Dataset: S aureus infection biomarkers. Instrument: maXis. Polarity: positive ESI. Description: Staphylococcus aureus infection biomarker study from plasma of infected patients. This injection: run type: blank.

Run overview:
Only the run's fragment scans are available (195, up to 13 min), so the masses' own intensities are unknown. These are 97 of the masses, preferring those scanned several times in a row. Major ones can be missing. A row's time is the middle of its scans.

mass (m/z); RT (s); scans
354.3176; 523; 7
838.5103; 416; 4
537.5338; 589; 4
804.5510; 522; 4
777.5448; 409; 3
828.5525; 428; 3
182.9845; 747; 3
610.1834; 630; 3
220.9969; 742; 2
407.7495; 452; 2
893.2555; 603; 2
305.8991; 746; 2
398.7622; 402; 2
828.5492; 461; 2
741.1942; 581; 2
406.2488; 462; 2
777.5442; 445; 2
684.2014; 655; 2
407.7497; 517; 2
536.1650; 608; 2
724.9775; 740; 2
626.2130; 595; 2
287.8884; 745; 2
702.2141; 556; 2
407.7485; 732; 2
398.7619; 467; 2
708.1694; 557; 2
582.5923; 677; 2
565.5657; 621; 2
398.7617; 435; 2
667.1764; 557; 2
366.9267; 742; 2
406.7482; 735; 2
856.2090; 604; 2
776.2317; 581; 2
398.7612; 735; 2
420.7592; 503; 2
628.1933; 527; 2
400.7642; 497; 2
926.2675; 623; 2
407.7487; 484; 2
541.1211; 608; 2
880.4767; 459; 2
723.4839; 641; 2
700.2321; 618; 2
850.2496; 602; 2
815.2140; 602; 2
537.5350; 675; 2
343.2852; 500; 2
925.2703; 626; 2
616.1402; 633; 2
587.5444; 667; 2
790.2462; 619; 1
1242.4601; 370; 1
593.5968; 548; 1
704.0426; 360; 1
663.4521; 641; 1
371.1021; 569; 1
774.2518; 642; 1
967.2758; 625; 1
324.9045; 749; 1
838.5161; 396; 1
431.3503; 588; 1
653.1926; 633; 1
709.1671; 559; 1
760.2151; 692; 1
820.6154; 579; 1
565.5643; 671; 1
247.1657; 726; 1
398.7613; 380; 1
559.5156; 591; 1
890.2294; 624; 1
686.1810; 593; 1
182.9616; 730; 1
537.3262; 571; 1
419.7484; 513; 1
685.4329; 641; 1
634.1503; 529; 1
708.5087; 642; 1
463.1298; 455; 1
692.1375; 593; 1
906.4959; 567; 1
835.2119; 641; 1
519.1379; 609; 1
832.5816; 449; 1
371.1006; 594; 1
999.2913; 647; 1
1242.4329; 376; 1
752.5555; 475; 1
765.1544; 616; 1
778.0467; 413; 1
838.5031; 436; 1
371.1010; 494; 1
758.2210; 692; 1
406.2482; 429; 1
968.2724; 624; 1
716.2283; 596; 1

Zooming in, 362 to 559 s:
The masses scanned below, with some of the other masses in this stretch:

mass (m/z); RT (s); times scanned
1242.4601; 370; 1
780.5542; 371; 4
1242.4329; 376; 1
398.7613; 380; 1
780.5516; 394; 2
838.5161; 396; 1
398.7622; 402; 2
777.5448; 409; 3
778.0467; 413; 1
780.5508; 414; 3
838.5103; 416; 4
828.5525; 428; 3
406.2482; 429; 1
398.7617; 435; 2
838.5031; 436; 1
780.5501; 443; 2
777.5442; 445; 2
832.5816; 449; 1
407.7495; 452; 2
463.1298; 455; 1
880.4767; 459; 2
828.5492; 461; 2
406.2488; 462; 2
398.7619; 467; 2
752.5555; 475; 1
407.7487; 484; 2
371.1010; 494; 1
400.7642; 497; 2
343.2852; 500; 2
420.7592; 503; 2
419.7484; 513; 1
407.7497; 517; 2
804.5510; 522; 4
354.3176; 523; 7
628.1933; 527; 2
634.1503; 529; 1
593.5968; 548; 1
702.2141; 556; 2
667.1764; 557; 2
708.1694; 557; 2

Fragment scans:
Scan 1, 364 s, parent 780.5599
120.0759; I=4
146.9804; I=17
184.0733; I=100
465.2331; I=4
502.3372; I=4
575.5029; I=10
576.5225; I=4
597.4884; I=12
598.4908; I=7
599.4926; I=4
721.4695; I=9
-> Best ion formula, uncertain: C42H80NNaO8P+. Estimated probability 0.62. Class: Glycerophospholipids.
Assigned peaks: m/z 146.9804 C2H5NaO4P+; m/z 465.2331 C23H39NaO6P+; m/z 721.4695 C39H71NaO8P+ (loss of C3H9N)

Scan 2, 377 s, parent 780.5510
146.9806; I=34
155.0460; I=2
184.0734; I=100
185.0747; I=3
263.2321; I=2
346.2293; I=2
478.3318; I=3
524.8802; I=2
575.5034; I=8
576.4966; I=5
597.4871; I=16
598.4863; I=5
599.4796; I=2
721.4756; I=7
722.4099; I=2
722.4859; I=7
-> Best ion formula, uncertain: C42H80NNaO8P+. Estimated probability 0.62. Class: Glycerophospholipids.
Assigned peaks: m/z 146.9806 C2H5NaO4P+; m/z 721.4756 C39H71NaO8P+ (loss of C3H9N)

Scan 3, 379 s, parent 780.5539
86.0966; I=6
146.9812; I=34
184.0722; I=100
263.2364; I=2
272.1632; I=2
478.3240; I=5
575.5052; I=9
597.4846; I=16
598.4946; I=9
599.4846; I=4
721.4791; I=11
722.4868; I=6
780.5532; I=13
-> Best ion formula, uncertain: C42H80NNaO8P+. Estimated probability 0.62. Class: Glycerophospholipids.
Assigned peaks: m/z 86.0966 C5H12N+; m/z 146.9812 C2H5NaO4P+; m/z 575.5052 C37H67O4+; m/z 721.4791 C39H71NaO8P+ (loss of C3H9N); m/z 780.5532 C42H80NNaO8P+ (precursor)

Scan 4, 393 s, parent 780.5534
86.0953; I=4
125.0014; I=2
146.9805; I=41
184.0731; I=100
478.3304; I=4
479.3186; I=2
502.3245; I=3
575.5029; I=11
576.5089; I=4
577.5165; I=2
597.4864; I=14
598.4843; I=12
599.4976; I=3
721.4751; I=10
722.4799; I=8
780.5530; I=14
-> Best ion formula, uncertain: C42H80NNaO8P+. Estimated probability 0.62. Class: Glycerophospholipids.
Assigned peaks: m/z 86.0953 C5H12N+; m/z 146.9805 C2H5NaO4P+; m/z 721.4751 C39H71NaO8P+ (loss of C3H9N); m/z 780.5530 C42H80NNaO8P+ (precursor)

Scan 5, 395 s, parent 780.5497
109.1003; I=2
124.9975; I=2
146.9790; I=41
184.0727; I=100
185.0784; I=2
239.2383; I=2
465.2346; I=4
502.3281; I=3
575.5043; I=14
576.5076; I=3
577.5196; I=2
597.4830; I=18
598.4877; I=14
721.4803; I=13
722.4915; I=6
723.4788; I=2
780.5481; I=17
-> Best ion formula, uncertain: C42H80NNaO8P+. Estimated probability 0.62. Class: Glycerophospholipids.
Assigned peaks: m/z 465.2346 C23H39NaO6P+; m/z 721.4803 C39H71NaO8P+ (loss of C3H9N); m/z 780.5481 C42H80NNaO8P+ (precursor)

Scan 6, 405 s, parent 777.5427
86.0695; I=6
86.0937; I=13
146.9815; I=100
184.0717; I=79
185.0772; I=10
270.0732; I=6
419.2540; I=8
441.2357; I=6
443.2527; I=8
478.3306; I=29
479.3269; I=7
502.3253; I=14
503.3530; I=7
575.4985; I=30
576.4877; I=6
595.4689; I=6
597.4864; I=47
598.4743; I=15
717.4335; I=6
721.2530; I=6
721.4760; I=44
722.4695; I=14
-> Losses from the precursor: C4H8 to 721.4760. Small ions: 86.0695 C3H8N3+. Formula: undetermined. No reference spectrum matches.

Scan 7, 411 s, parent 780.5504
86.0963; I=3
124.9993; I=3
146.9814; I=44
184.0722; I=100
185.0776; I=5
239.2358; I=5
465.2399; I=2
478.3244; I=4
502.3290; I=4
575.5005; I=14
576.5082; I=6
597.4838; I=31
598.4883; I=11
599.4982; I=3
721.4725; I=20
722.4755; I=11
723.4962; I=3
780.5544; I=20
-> Best ion formula, uncertain: C42H80NNaO8P+. Estimated probability 0.62. Class: Glycerophospholipids.
Assigned peaks: m/z 146.9814 C2H5NaO4P+; m/z 239.2358 C16H31O+; m/z 721.4725 C39H71NaO8P+ (loss of C3H9N); m/z 722.4755 C38H70NNaO8P+ (loss of C4H10); m/z 780.5544 C42H80NNaO8P+ (precursor)

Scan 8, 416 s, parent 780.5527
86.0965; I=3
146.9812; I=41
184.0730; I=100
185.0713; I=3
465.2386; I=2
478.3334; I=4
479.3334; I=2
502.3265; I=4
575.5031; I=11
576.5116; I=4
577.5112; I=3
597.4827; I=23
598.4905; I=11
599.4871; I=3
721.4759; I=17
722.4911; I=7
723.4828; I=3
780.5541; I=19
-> Best ion formula, uncertain: C42H80NNaO8P+. Estimated probability 0.62. Class: Glycerophospholipids.
Assigned peaks: m/z 146.9812 C2H5NaO4P+; m/z 721.4759 C39H71NaO8P+ (loss of C3H9N); m/z 780.5541 C42H80NNaO8P+ (precursor)

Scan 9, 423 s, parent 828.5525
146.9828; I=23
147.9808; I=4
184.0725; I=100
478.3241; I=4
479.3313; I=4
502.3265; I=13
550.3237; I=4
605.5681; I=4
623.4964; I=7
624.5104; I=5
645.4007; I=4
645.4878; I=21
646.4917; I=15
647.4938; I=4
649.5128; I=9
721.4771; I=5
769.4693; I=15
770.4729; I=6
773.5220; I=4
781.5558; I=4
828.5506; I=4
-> Best ion formula, uncertain: C46H80NNaO8P+. Estimated probability 0.89. Class: Glycerophospholipids.
Assigned peaks: m/z 146.9828 C4H4O4P+; m/z 769.4693 C43H71NaO8P+ (loss of C3H9N); m/z 828.5506 C46H80NNaO8P+ (precursor)

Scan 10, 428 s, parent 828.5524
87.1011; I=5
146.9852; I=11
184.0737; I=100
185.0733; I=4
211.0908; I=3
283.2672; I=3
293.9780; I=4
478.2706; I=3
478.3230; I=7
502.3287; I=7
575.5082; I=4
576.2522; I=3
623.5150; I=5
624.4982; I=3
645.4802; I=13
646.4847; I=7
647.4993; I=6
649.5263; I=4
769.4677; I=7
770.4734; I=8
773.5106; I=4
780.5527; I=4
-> Best ion formula, uncertain: C46H80NNaO8P+. Estimated probability 0.89. Class: Glycerophospholipids.
Assigned peaks: m/z 769.4677 C43H71NaO8P+ (loss of C3H9N); m/z 770.4734 C42H70NNaO8P+ (loss of C4H10)

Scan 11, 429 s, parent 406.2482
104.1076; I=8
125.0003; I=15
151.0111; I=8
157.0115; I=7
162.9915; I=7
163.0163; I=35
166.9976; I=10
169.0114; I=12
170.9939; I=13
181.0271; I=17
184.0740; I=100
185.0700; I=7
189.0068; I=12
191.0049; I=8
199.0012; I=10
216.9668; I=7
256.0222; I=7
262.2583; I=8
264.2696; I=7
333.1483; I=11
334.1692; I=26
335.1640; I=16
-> Small ions: 104.1076 C5H14NO+. Formula: undetermined. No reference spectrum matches.

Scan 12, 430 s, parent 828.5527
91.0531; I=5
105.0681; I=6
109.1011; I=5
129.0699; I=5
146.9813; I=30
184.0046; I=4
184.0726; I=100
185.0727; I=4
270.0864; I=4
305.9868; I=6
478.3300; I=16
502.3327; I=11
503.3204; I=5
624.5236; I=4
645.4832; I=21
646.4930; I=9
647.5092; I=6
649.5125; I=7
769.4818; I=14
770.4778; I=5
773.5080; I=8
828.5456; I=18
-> Ion C48H79NO8P+, likely [M+H-H2O]+ of C48H80NO9P; structure open. Estimated probability 0.75. Class: Glycerophospholipids.
Assigned peaks: m/z 91.0531 C7H7+; m/z 105.0681 C8H9+; m/z 109.1011 C8H13+; m/z 129.0699 C10H9+; m/z 270.0864 C12H17NO4P+; m/z 769.4818 C45H70O8P+ (loss of C3H9N); m/z 770.4778 C44H69NO8P+ (loss of C4H10); m/z 773.5080 C45H74O8P+ (loss of C3H5N)

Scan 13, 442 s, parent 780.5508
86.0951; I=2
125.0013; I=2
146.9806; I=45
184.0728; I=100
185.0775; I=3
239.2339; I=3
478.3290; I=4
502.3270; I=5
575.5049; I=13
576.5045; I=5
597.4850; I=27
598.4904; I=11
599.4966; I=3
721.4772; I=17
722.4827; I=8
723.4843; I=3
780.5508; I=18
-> Best ion formula, uncertain: C42H80NNaO8P+. Estimated probability 0.62. Class: Glycerophospholipids.
Assigned peaks: m/z 146.9806 C2H5NaO4P+; m/z 575.5049 C37H67O4+; m/z 721.4772 C39H71NaO8P+ (loss of C3H9N); m/z 780.5508 C42H80NNaO8P+ (precursor)

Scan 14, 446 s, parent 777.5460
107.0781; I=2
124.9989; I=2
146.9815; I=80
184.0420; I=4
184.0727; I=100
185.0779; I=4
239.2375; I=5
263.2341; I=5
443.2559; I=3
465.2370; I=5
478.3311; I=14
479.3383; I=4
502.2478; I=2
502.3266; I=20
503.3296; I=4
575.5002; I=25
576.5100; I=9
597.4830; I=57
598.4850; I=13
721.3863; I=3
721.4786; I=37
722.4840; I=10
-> Losses from the precursor: C4H8 to 721.4786, C6H12O6 to 597.4830. Formula: undetermined. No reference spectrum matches.

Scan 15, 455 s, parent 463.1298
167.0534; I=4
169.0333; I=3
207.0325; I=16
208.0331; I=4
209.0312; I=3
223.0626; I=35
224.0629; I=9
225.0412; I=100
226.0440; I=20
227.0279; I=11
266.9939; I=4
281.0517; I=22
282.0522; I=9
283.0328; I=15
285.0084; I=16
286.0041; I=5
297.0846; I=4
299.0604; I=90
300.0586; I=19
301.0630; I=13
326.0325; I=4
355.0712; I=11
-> Formula: undetermined. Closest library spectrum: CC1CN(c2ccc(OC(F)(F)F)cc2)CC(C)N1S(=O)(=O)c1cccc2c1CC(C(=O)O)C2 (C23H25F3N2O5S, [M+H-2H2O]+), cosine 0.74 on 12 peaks; too weak to name it.

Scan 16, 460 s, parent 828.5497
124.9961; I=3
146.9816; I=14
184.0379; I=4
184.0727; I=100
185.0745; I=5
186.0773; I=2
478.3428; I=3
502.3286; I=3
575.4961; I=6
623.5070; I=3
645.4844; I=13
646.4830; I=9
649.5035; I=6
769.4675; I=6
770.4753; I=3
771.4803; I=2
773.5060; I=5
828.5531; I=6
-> Best ion formula, uncertain: C46H80NNaO8P+. Estimated probability 0.89. Class: Glycerophospholipids.
Assigned peaks: m/z 146.9816 C2H5NaO4P+; m/z 769.4675 C43H71NaO8P+ (loss of C3H9N); m/z 828.5531 C46H80NNaO8P+ (precursor)

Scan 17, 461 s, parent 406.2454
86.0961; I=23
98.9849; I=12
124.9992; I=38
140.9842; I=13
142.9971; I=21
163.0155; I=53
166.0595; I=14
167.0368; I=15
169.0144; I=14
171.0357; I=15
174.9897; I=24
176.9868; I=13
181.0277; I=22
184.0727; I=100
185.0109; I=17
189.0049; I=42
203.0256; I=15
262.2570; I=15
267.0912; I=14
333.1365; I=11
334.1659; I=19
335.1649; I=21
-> Small ions: 142.9971 C5H3O5+, 86.0961 C5H12N+. Formula: undetermined. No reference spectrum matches.

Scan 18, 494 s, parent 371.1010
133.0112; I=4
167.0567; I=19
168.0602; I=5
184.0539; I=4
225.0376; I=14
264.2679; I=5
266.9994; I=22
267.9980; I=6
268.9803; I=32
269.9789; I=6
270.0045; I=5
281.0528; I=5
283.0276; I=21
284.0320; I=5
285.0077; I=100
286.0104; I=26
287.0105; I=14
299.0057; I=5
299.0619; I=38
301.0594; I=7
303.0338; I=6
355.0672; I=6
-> Likely siloxane background ion. Estimated probability 0.95.

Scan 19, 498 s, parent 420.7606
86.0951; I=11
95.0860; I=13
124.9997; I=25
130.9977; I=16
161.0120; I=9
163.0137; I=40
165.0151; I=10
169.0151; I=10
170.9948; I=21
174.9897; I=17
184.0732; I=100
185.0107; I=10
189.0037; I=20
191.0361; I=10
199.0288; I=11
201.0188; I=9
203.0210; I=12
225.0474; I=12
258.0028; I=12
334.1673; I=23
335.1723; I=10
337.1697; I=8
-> Small ions: 95.0860 C7H11+, 86.0951 C5H12N+. Formula: undetermined. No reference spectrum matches.

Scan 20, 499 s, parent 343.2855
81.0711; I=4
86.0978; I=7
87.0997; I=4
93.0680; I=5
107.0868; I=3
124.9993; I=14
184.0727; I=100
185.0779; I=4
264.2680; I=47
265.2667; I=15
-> Ranked ion formulas (unconfirmed): C21H35N4+ 0.18. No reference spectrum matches.

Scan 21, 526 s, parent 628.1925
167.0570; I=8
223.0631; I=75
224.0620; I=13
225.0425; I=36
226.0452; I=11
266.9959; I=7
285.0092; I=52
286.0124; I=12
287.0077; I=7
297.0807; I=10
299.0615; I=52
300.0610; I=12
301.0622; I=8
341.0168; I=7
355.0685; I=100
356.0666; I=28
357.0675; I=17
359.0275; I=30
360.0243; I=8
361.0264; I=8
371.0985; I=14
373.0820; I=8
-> Likely siloxane background ion. Estimated probability 0.95.

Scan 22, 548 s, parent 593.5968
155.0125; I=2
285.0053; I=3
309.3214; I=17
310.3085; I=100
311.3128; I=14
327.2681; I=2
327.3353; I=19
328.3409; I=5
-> [M+H]+ of C38H76N2O2; a weak lead is CCCCCCCCCCCCCCCCCC(=O)NCCNC(=O)CCCCCCCCCCCCCCCCC or something close to it. Estimated probability 0.52. Class: Fatty Acyls.
Possible structures for C38H76N2O2 [M+H]+ (probability): 0.44 CCCCCCCCCCCCCCCCCC(=O)NCCNC(=O)CCCCCCCCCCCCCCCCC; 0.56 other
Assigned peaks: m/z 310.3085 C20H40NO+; m/z 327.3353 C20H43N2O+

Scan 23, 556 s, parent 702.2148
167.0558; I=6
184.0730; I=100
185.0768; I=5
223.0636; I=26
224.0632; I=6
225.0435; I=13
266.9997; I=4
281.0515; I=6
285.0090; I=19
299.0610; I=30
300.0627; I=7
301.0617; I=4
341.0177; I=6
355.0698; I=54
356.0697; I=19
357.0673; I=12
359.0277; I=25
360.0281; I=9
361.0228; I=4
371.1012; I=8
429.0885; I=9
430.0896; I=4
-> Likely siloxane background ion. Estimated probability 0.95.

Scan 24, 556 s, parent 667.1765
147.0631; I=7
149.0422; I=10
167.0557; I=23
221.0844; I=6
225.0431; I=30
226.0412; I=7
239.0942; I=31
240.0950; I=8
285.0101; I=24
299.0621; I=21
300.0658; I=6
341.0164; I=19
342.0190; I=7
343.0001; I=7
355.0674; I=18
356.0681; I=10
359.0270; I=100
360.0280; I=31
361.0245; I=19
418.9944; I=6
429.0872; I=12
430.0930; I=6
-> Likely siloxane background ion. Estimated probability 0.95.

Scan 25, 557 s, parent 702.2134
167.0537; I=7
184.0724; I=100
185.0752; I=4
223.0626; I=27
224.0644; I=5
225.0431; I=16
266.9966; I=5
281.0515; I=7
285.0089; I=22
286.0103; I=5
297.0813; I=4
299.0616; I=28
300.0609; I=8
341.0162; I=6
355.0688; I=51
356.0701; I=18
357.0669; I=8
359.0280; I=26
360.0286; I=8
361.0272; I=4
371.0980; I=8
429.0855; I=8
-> Likely siloxane background ion. Estimated probability 0.95.

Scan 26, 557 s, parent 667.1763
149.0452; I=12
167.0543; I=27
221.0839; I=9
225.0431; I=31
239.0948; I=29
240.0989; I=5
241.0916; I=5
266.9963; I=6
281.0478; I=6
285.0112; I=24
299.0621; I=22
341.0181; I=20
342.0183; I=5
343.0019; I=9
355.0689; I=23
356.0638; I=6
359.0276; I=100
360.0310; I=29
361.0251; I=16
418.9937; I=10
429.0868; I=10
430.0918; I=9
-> Likely siloxane background ion. Estimated probability 0.95.

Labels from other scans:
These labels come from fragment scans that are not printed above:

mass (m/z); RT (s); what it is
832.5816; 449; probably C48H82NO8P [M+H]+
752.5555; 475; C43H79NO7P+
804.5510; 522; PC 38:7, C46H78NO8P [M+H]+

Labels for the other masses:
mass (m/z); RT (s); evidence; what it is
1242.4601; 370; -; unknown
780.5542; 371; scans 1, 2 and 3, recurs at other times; tentatively C42H80NNaO8P+ (perhaps background, or a peak's tail)
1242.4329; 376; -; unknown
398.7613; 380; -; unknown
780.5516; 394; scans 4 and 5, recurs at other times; tentatively C42H80NNaO8P+ (perhaps background, or a peak's tail)
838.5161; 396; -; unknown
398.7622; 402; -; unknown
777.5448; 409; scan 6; unknown
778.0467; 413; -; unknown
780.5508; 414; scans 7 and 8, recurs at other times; tentatively C42H80NNaO8P+ (perhaps background, or a peak's tail)
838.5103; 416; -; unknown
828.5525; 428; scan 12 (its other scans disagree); probably C48H80NO9P [M+H-H2O]+
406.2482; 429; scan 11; unknown
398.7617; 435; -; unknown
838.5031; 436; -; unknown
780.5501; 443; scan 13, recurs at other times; tentatively C42H80NNaO8P+ (perhaps background, or a peak's tail)
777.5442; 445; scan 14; unknown
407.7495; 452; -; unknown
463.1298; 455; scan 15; unknown
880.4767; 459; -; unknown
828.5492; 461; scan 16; tentatively C46H80NNaO8P+
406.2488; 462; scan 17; unknown
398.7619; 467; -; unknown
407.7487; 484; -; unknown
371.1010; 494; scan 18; probably a siloxane background ion
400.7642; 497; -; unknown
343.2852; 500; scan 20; unknown
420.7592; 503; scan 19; unknown
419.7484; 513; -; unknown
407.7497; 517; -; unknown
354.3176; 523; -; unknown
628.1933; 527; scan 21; probably a siloxane background ion
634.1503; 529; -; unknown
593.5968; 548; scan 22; tentatively CCCCCCCCCCCCCCCCCC(=O)NCCNC(=O)CCCCCCCCCCCCCCCCC or an isomer, C38H76N2O2 [M+H]+, usually a lab contaminant
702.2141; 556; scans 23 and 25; probably a siloxane background ion
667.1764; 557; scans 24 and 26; probably a siloxane background ion
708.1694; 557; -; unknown